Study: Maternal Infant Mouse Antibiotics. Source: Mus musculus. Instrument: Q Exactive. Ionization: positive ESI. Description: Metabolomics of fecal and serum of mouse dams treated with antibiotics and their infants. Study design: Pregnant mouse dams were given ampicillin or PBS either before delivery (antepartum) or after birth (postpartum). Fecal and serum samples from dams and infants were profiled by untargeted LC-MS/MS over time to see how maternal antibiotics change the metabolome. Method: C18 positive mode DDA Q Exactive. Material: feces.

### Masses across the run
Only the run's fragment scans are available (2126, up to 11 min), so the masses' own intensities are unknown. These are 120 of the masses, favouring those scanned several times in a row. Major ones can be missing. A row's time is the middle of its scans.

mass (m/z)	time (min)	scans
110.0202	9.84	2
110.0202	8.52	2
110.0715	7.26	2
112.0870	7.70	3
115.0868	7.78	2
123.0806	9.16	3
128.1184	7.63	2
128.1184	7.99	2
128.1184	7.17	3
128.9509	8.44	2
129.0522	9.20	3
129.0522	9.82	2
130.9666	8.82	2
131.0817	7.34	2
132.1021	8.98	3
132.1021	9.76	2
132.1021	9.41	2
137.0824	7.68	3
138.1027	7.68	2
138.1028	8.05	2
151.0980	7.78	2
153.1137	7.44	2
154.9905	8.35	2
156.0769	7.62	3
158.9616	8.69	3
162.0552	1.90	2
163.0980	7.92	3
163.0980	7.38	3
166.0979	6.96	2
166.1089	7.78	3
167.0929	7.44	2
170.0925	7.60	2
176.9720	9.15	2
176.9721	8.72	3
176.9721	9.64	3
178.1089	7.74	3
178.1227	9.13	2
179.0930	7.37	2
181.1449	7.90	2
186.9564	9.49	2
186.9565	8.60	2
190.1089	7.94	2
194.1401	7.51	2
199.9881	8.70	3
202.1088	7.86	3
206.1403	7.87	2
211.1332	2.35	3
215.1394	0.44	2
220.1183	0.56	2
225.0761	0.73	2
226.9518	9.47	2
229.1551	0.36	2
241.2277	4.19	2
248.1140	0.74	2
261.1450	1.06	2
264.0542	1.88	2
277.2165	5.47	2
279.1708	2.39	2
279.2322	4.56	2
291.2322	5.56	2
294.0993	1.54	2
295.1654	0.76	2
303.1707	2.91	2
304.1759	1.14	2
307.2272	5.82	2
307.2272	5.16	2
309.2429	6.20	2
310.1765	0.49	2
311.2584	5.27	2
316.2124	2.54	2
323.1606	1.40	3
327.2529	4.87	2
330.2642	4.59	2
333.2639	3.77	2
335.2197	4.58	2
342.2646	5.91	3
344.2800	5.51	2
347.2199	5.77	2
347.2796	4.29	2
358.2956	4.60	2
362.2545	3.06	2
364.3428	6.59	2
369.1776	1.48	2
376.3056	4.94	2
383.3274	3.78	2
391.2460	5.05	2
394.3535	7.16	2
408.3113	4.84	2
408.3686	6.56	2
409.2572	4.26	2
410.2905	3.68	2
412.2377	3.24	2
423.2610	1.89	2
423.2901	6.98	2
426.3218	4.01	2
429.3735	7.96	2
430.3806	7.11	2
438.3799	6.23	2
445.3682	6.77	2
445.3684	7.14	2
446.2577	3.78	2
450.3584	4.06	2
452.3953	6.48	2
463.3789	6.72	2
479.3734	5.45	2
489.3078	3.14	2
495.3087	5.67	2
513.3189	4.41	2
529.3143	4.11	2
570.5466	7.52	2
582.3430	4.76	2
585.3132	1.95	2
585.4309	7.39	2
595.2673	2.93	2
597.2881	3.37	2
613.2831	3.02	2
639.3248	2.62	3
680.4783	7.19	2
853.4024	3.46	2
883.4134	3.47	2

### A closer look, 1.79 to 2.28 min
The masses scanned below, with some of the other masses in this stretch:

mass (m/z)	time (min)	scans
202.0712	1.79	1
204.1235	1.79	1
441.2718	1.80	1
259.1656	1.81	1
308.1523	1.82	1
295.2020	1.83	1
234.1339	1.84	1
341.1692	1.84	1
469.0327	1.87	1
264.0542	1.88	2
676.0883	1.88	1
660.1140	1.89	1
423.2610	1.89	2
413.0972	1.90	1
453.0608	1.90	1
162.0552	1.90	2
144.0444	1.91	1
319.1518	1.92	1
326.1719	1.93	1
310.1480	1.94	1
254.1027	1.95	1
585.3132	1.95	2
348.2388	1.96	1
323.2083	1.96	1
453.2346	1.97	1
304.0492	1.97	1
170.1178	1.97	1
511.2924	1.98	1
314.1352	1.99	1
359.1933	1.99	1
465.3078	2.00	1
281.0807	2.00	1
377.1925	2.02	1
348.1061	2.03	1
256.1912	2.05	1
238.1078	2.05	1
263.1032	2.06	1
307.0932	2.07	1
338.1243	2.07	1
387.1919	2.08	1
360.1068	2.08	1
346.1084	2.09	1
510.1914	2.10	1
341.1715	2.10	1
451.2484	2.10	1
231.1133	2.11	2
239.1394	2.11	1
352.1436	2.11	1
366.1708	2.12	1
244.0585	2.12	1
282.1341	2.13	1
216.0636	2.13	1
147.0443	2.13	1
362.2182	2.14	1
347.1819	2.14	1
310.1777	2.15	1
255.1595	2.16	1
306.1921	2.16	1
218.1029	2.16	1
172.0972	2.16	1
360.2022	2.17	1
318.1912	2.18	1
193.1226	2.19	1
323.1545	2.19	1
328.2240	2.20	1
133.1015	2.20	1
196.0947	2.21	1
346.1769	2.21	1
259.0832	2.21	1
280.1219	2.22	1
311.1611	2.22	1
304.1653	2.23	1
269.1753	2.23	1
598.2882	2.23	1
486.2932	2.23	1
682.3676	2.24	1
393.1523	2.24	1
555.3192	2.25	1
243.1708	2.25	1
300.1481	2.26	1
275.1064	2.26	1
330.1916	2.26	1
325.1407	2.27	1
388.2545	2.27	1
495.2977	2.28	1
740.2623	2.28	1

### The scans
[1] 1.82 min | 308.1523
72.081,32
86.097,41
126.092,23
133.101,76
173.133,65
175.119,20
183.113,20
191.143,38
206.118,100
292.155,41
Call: Low-mass fragments fit 173.133 C13H17+, 133.101 C10H13+, 126.092 C7H12NO+, 86.097 C5H12N+, 72.081 C4H10N+.

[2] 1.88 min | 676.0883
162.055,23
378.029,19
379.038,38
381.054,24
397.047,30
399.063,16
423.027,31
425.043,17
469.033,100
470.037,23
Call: No annotation.

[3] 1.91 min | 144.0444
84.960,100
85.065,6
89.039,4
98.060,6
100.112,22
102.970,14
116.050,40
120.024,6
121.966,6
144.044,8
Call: Ion formula C9H6NO+; adduct and structure open. Much of the strong signal is not assigned to this ion.

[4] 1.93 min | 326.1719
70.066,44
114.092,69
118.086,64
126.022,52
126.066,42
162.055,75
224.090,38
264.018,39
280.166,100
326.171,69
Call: C15H24N3O5+; most likely C15H23N3O5 as [M+H]+. No structure assigned. A better scan would help confirm this.
Peak formulas, by exact mass: 70.066: C4H8N+; 114.092: C6H12NO+; 118.086: C5H12NO2+; 126.066: C5H8N3O+; 162.055: C9H8NO2+; 280.166: C14H22N3O3+; 326.171: precursor

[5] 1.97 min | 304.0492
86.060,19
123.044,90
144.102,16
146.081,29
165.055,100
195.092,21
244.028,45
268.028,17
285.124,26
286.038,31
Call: Precursor loses H2O to 286.038, 2 H2O to 268.028, C2H4O2 to 244.028. Ranked ion formulas (unconfirmed): C11H14NO7S+, score 0.84. If right, neutral C11H13NO7S, [M+H]+. Assuming C11H14NO7S+: assigned product ions: 286.038 C11H12NO6S+, 268.028 C11H10NO5S+, 244.028 C9H10NO5S+, 165.055 C9H9O3+, 123.044 C7H7O2+, 86.060 C4H8NO+.

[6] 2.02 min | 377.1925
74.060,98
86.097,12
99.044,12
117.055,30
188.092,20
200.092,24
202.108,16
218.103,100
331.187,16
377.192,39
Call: C16H29N2O8+; most likely C16H28N2O8 as [M+H]+. No structure assigned.
Peak formulas, by exact mass: 74.060: C3H8NO+; 86.097: C5H12N+; 99.044: C5H7O2+; 117.055: C5H9O3+; 188.092: C8H14NO4+; 200.092: C9H14NO4+; 202.108: C9H16NO4+; 218.103: C9H16NO5+; 331.187: C15H27N2O6+; 377.192: precursor

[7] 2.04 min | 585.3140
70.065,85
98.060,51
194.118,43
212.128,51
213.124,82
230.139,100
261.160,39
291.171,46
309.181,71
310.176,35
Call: C27H45N4O10+; most likely C27H44N4O10 as [M+H]+. No structure assigned.
Peak formulas, by exact mass: 70.065: C4H8N+; 98.060: C5H8NO+; 194.118: C11H16NO2+; 212.128: C11H18NO3+; 213.124: C10H17N2O3+; 230.139: C11H20NO4+; 261.160: C15H21N2O2+; 291.171: C16H23N2O3+; 309.181: C16H25N2O4+
Structure candidates for C27H44N4O10 [M+H]+, most likely first: CC(C)CC(NCC(=O)C(O)C(O)C(O)CO)C(=O)N1CCCC1C(=O)N1CCCC1C(=O)N1CCCC1C(=O)O (in silico), p=12%; CCC(C)C(NCC(=O)C(O)C(O)C(O)CO)C(=O)N1CCCC1C(=O)N1CCCC1C(=O)N1CCCC1C(=O)O (in silico), p=5%; not listed, p=83%

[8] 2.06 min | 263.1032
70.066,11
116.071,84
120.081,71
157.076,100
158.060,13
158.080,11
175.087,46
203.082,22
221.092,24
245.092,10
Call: Ion formula C13H15N2O4+; adduct and structure open.
Peak formulas, by exact mass: 70.066: C4H8N+; 116.071: C5H10NO2+; 120.081: C8H10N+; 157.076: C10H9N2+; 158.060: C10H8NO+; 175.087: C10H11N2O+; 203.082: C11H11N2O2+; 221.092: C11H13N2O3+; 245.092: C13H13N2O3+
Structure candidates for C13H14N2O4 [M+H]+, most likely first: CC(=O)N1C(C(=O)O)CC2(O)c3ccccc3NC12, p=16%; not listed, p=84%

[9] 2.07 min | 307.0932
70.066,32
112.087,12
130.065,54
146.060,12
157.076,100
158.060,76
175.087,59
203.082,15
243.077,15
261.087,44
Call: C14H15N2O6+; most likely C14H14N2O6 as [M+H]+. No structure assigned.
Peak formulas, by exact mass: 70.066: C4H8N+; 130.065: C9H8N+; 146.060: C9H8NO+; 157.076: C10H9N2+; 158.060: C10H8NO+; 175.087: C10H11N2O+; 203.082: C11H11N2O2+; 243.077: C13H11N2O3+; 261.087: C13H13N2O4+

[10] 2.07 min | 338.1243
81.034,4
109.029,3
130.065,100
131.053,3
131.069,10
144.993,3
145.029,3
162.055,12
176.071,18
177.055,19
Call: [M+H]+ of C16H19NO7; a weak lead is 1-DL-(Indole-3-acetyl)-myo-inositol, O=C(Cc1c[nH]c2ccccc12)OC1C(O)C(O)C(O)C(O)C1O or something close to it. Class: Indoles and derivatives.
Peak formulas, by exact mass: 130.065: C9H8N+; 162.055: C9H8NO2+; 176.071: C10H10NO2+; 177.055: C10H9O3+
Structure candidates for C16H19NO7 [M+H]+, most likely first: 1-DL-(Indole-3-acetyl)-myo-inositol, O=C(Cc1c[nH]c2ccccc12)OC1C(O)C(O)C(O)C(O)C1O, p=26%; Iaa-glucose, O=C(Cc1c[nH]c2ccccc12)OC1OC(CO)C(O)C(O)C1O, p=15%; not listed, p=59%

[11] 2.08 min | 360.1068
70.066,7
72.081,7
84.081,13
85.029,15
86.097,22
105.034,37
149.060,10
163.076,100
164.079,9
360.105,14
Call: Comes out with scan 10, and the two masses fit one molecule, C16H19NO7, as [M+H]+ there and [M+Na]+ here. So this ion is probably C16H19NNaO7+.
Peak formulas, by exact mass: 70.066: C4H8N+; 72.081: C4H10N+; 84.081: C5H10N+; 85.029: C4H5O2+; 86.097: C5H12N+; 105.034: C7H5O+; 149.060: C9H9O2+; 163.076: C10H11O2+; 360.105: precursor

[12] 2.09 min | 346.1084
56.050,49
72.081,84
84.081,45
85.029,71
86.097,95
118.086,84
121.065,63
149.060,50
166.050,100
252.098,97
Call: Low-mass fragments fit 121.065 C8H9O+, 118.086 C5H12NO2+, 86.097 C5H12N+, 85.029 C4H5O2+, 84.081 C5H10N+, 72.081 C4H10N+.

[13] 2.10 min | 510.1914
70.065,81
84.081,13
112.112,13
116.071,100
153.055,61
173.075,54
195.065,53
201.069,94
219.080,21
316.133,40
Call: Low-mass fragments fit 153.055 C8H9O3+, 116.071 C5H10NO2+, 112.112 C7H14N+, 84.081 C5H10N+, 70.065 C4H8N+. Ranked ion formulas (unconfirmed): C23H32N3O8S+, score 0.41.

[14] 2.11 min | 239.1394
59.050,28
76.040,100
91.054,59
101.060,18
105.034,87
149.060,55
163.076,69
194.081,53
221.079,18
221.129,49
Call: C12H19N2O3+; most likely C12H15NO3 as [M+NH4]+. No structure assigned.
Peak formulas, by exact mass: 59.050: C3H7O+; 76.040: C2H6NO2+; 91.054: C7H7+; 101.060: C5H9O2+; 105.034: C7H5O+; 149.060: C9H9O2+; 163.076: C10H11O2+; 194.081: C10H12NO3+; 221.129: C12H17N2O2+

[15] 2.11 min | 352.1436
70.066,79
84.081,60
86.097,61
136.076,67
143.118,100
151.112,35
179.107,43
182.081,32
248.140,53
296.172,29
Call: Ion formula probably C14H26NO7S+. A better scan would help confirm this.
Peak formulas, by exact mass: 70.066: C4H8N+; 84.081: C5H10N+; 86.097: C5H12N+; 136.076: C8H10NO+; 151.112: C10H15O+; 179.107: C11H15O2+; 182.081: C9H12NO3+

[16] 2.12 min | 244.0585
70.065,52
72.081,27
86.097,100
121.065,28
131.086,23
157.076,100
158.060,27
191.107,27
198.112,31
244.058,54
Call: Ion formula C11H11NNaO4+; adduct and structure open. Another ion of the same compound would help confirm this.

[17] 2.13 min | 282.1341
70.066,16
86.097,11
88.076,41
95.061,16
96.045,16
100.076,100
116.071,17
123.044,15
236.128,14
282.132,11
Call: C14H20NO5+; most likely C14H19NO5 as [M+H]+. No structure assigned. Class: Carboxylic acids and derivatives.
Peak formulas, by exact mass: 70.066: C4H8N+; 86.097: C5H12N+; 88.076: C4H10NO+; 96.045: C5H6NO+; 100.076: C5H10NO+; 116.071: C5H10NO2+; 123.044: C7H7O2+; 236.128: C13H18NO3+; 282.132: precursor

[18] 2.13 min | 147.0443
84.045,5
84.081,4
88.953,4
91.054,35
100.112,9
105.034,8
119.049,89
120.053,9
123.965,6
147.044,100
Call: Ion formula C9H7O2+; adduct and structure open.
Peak formulas, by exact mass: 91.054: C7H7+; 105.034: C7H5O+; 119.049: C8H7O+; 147.044: precursor

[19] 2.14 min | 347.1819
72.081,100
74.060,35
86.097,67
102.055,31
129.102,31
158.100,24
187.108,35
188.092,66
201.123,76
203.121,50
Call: Ion formula probably C15H27N2O7+. A better scan would help confirm this.
Peak formulas, by exact mass: 72.081: C4H10N+; 74.060: C3H8NO+; 86.097: C5H12N+; 102.055: C4H8NO2+; 129.102: C6H13N2O+; 187.108: C8H15N2O3+; 188.092: C8H14NO4+; 201.123: C9H17N2O3+

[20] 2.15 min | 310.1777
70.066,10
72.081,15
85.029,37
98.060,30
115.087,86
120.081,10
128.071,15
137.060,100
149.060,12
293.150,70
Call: C15H24N3O4+; most likely C15H23N3O4 as [M+H]+. No structure assigned.
Peak formulas, by exact mass: 70.066: C4H8N+; 72.081: C4H10N+; 85.029: C4H5O2+; 98.060: C5H8NO+; 115.087: C5H11N2O+; 120.081: C8H10N+; 128.071: C6H10NO2+; 137.060: C8H9O2+; 149.060: C9H9O2+; 293.150: C15H21N2O4+
Structure candidates for C15H23N3O4 [M+H]+, most likely first: COc1cc(CCC(=O)NCCCCNC(N)=O)ccc1O (in silico), p=12%; not listed, p=88%

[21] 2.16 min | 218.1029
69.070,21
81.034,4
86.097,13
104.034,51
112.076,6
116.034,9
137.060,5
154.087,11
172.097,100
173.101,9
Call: C9H16NO5+; most likely C9H15NO5 as [M+H]+. No structure assigned. Class: Carboxylic acids and derivatives.
Peak formulas, by exact mass: 69.070: C5H9+; 81.034: C5H5O+; 86.097: C5H12N+; 104.034: C3H6NO3+; 112.076: C6H10NO+; 116.034: C4H6NO3+; 137.060: C8H9O2+; 154.087: C8H12NO2+; 172.097: C8H14NO3+
Structure candidates for C9H15NO5 [M+H]+, most likely first: 2-[(2-carboxyacetyl)amino]-3-methylpentanoic acid, CCC(C)C(NC(=O)CC(=O)O)C(=O)O (in silico), p=19%; not listed, p=81%

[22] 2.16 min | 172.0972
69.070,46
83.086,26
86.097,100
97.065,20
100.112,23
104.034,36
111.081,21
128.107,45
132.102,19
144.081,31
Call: Ion formula C8H14NO3+; adduct and structure open. May be an in-source fragment.
Peak formulas, by exact mass: 69.070: C5H9+; 83.086: C6H11+; 86.097: C5H12N+; 97.065: C6H9O+; 100.112: C6H14N+; 104.034: C3H6NO3+; 111.081: C7H11O+; 128.107: C7H14NO+

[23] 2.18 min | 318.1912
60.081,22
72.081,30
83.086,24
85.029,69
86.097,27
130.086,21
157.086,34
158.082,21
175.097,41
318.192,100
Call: Lipid: CAR 8:1;O2 (C15H27NO6, [M+H]+).
Peak formulas, by exact mass: 60.081: C3H10N+; 72.081: C4H10N+; 83.086: C6H11+; 85.029: C4H5O2+; 86.097: C5H12N+; 130.086: C6H12NO2+; 157.086: C8H13O3+; 158.082: C7H12NO3+; 175.097: C8H15O4+; 318.192: precursor

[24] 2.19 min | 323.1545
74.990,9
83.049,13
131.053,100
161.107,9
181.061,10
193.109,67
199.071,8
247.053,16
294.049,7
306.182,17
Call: Low-mass fragments fit 161.107 C10H13N2+, 83.049 C5H7O+.

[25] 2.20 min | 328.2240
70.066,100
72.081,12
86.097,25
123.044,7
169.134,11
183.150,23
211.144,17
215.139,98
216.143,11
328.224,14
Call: C16H30N3O4+; most likely C16H29N3O4 as [M+H]+. No structure assigned.
Peak formulas, by exact mass: 70.066: C4H8N+; 72.081: C4H10N+; 86.097: C5H12N+; 123.044: C7H7O2+; 169.134: C9H17N2O+; 183.150: C10H19N2O+; 211.144: C11H19N2O2+; 215.139: C10H19N2O3+; 328.224: precursor
Structure candidates for C16H29N3O4 [M+H]+, most likely first: Ile-Pro-Val, CCC(C)C(N)C(=O)N1CCCC1C(=O)NC(C(=O)O)C(C)C, p=28%; Leu-Pro-Val, CC(C)CC(N)C(=O)N1CCCC1C(=O)NC(C(=O)O)C(C)C, p=10%; CCC(C)C(NC(=O)C1CCCN1C(=O)C(N)C(C)C)C(=O)O, p=3%; not listed, p=59%

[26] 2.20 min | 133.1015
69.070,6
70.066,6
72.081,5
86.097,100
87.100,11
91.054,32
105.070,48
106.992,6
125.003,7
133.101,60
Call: Precursor loses C2H4 to 105.070, C3H6 to 91.054. Low-mass fragments fit 105.070 C8H9+, 91.054 C7H7+.

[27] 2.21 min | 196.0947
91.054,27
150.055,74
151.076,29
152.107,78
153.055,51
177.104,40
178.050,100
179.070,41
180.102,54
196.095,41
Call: Ion formula probably C8H15NNaO3+. Another ion of the same compound would help confirm this.

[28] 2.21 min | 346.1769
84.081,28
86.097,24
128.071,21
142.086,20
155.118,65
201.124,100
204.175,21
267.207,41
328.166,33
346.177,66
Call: Precursor loses H2O to 328.166. Low-mass fragments fit 155.118 C8H15N2O+, 142.086 C7H12NO2+, 128.071 C6H10NO2+, 86.097 C5H12N+, 84.081 C5H10N+.

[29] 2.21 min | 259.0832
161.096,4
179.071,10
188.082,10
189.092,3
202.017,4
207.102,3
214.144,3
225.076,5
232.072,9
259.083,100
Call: Ion formula C12H11N4O3+; adduct and structure open. A better scan would help confirm this.

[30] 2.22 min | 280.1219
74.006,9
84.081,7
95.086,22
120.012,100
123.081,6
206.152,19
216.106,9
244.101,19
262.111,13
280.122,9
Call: C11H22NO5S+; most likely C11H21NO5S as [M+H]+. No structure assigned.
Peak formulas, by exact mass: 74.006: C2H4NS+; 84.081: C5H10N+; 95.086: C7H11+; 120.012: C3H6NO2S+; 123.081: C8H11O+; 216.106: C10H18NO2S+; 244.101: C11H18NO3S+; 262.111: C11H20NO4S+; 280.122: precursor
Structure candidates for C11H21NO5S [M+H]+, most likely first: CCCCCC(O)C(SCC(N)C(=O)O)C(=O)O (in silico), p=15%; not listed, p=85%

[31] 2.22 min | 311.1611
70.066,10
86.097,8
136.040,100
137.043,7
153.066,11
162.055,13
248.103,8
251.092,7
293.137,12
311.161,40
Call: Ranked ion formulas (unconfirmed): C15H23N2O5+, score 0.62. If right, neutral C15H22N2O5, [M+H]+. Assuming C15H23N2O5+: assigned product ions: 251.092 C13H15O5+, 162.055 C9H8NO2+, 153.066 C7H9N2O2+, 136.040 C7H6NO2+, 86.097 C5H12N+, 70.066 C4H8N+.

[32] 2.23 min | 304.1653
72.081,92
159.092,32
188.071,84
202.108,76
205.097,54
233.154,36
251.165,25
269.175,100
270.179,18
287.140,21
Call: Likely Val-trp, CC(C)C(N)C(=O)NC(Cc1c[nH]c2ccccc12)C(=O)O or a close isomer (C16H21N3O3, [M+H]+). Class: Carboxylic acids and derivatives.
Peak formulas, by exact mass: 72.081: C4H10N+; 159.092: C10H11N2+; 188.071: C11H10NO2+; 205.097: C11H13N2O2+; 233.154: C15H21O2+; 287.140: C16H19N2O3+

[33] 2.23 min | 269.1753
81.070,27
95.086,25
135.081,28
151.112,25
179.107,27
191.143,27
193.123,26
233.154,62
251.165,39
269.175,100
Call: Ion formula C15H25O4+; adduct and structure open.
Peak formulas, by exact mass: 81.070: C6H9+; 95.086: C7H11+; 135.081: C9H11O+; 151.112: C10H15O+; 179.107: C11H15O2+; 191.143: C13H19O+; 193.123: C12H17O2+; 233.154: C15H21O2+; 251.165: C15H23O3+; 269.175: precursor

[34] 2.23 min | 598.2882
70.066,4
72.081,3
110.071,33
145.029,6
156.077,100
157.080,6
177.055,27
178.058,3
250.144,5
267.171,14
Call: Low-mass fragments fit 156.077 C6H10N3O2+, 110.071 C5H8N3+. Ranked ion formulas (unconfirmed): C30H40N5O8+, score 0.15.

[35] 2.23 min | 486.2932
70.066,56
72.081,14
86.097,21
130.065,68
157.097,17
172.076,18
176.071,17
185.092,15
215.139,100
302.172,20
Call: C22H40N5O7+; most likely C22H39N5O7 as [M+H]+. No structure assigned.
Peak formulas, by exact mass: 70.066: C4H8N+; 72.081: C4H10N+; 86.097: C5H12N+; 130.065: C9H8N+; 157.097: C7H13N2O2+; 172.076: C11H10NO+; 176.071: C10H10NO2+; 185.092: C8H13N2O3+; 215.139: C10H19N2O3+; 302.172: C13H24N3O5+

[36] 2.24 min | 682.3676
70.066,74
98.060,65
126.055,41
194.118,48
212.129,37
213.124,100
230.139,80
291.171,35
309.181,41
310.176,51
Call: Low-mass fragments fit 126.055 C6H8NO2+, 98.060 C5H8NO+, 70.066 C4H8N+.

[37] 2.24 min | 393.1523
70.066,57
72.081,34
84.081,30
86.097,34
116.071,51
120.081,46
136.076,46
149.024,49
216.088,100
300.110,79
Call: Tentatively COC(=O)NC(C(=O)OC)C(O)Cc1c(C)nc2n(C)c3nc[nH]c3c(=O)n12 (C16H20N6O6, [M+H]+). A better scan would help confirm this.
Peak formulas, by exact mass: 70.066: C4H8N+; 72.081: C4H10N+; 84.081: C5H10N+; 86.097: C5H12N+; 116.071: C5H10NO2+; 120.081: C8H10N+; 136.076: C8H10NO+; 149.024: C8H5O3+; 216.088: C10H10N5O+; 300.110: C14H14N5O3+
Structure candidates for C16H20N6O6 [M+H]+, most likely first: COC(=O)NC(C(=O)OC)C(O)Cc1c(C)nc2n(C)c3nc[nH]c3c(=O)n12, p=60%; not listed, p=40%

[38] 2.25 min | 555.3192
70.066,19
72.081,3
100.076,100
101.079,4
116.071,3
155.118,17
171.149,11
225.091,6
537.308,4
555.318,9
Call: C30H43N4O6+; most likely C30H42N4O6 as [M+H]+. No structure assigned. A better scan would help confirm this.
Peak formulas, by exact mass: 70.066: C4H8N+; 100.076: C5H10NO+; 155.118: C8H15N2O+; 171.149: C9H19N2O+; 225.091: C15H13O2+; 537.308: C30H41N4O5+; 555.318: precursor

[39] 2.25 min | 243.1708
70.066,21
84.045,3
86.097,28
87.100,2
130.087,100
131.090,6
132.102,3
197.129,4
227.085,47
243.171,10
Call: C12H23N2O3+; most likely C12H22N2O3 as [M+H]+. No structure assigned.
Peak formulas, by exact mass: 70.066: C4H8N+; 86.097: C5H12N+; 130.087: C6H12NO2+; 243.171: precursor

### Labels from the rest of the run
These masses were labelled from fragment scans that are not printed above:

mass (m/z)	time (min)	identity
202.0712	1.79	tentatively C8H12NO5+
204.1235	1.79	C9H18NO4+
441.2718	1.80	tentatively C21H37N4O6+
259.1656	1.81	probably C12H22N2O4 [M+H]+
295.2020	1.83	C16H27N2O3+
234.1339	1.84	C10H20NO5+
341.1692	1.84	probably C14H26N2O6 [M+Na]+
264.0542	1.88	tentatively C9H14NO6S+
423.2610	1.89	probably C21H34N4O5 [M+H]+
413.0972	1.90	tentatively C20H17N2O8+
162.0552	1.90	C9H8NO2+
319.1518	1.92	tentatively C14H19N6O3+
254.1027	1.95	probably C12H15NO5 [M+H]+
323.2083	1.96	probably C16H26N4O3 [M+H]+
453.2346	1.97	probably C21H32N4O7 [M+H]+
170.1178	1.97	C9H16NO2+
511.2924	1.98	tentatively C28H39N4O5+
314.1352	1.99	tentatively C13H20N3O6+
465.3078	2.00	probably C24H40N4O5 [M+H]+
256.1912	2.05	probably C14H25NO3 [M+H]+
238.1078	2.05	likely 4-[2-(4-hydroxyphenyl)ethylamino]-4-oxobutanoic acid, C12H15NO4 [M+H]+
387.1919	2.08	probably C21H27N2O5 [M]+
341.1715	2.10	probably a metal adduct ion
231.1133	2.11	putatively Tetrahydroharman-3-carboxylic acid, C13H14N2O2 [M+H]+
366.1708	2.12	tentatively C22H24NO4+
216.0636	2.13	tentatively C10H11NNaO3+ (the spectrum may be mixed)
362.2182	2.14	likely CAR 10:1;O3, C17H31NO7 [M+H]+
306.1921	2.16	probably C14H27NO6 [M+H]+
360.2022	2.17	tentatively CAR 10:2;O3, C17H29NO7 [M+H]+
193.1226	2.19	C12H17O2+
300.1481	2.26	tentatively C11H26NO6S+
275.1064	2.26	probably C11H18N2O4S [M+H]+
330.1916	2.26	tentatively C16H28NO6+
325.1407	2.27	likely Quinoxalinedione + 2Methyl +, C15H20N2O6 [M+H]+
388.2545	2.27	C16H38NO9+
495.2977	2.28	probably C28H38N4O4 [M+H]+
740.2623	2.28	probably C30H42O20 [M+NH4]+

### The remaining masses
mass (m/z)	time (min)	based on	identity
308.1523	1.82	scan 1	no label
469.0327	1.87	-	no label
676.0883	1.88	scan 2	no label
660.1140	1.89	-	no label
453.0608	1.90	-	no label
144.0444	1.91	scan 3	probably C9H6NO+ (the spectrum may be mixed)
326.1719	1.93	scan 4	probably C15H23N3O5 [M+H]+
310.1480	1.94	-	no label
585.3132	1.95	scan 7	probably C27H44N4O10 [M+H]+
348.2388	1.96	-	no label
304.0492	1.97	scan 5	no label
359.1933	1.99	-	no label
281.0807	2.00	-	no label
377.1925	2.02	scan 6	probably C16H28N2O8 [M+H]+
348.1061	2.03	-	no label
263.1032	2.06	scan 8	C13H15N2O4+
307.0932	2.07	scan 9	probably C14H14N2O6 [M+H]+
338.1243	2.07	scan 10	tentatively 1-DL-(Indole-3-acetyl)-myo-inositol or an isomer, C16H19NO7 [M+H]+
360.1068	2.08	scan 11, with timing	probably [M+Na]+ of the molecule that gives 338.1243 (tentatively 1-DL-(Indole-3-acetyl)-myo-inositol or an isomer)
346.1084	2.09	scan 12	no label
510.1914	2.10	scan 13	no label
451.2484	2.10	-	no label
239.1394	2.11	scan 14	probably C12H15NO3 [M+NH4]+
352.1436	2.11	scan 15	tentatively C14H26NO7S+
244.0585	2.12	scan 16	probably C11H11NNaO4+
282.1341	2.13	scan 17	probably C14H19NO5 [M+H]+
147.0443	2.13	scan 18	C9H7O2+
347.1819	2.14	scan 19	tentatively C15H27N2O7+
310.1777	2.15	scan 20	probably C15H23N3O4 [M+H]+
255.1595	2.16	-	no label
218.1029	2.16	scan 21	probably C9H15NO5 [M+H]+
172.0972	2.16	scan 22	C8H14NO3+
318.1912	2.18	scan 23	CAR 8:1;O2, C15H27NO6 [M+H]+
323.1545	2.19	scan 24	no label
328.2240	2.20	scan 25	probably C16H29N3O4 [M+H]+
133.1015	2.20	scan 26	no label
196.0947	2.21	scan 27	tentatively C8H15NNaO3+
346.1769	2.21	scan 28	no label
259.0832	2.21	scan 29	probably C12H11N4O3+
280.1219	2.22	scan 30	probably C11H21NO5S [M+H]+
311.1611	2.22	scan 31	no label
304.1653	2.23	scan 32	likely Val-trp or an isomer, C16H21N3O3 [M+H]+
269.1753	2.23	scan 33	C15H25O4+
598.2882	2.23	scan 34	no label
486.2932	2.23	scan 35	probably C22H39N5O7 [M+H]+
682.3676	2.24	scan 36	no label
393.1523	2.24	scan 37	tentatively COC(=O)NC(C(=O)OC)C(O)Cc1c(C)nc2n(C)c3nc[nH]c3c(=O)n12, C16H20N6O6 [M+H]+
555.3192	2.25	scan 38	probably C30H42N4O6 [M+H]+
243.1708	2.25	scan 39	probably C12H22N2O3 [M+H]+

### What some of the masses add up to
- At 2.07 min, 2 masses probably come from one molecule, tentatively 1-DL-(Indole-3-acetyl)-myo-inositol or an isomer (C16H19NO7): 338.1243 [M+H]+ and 360.1068 [M+Na]+.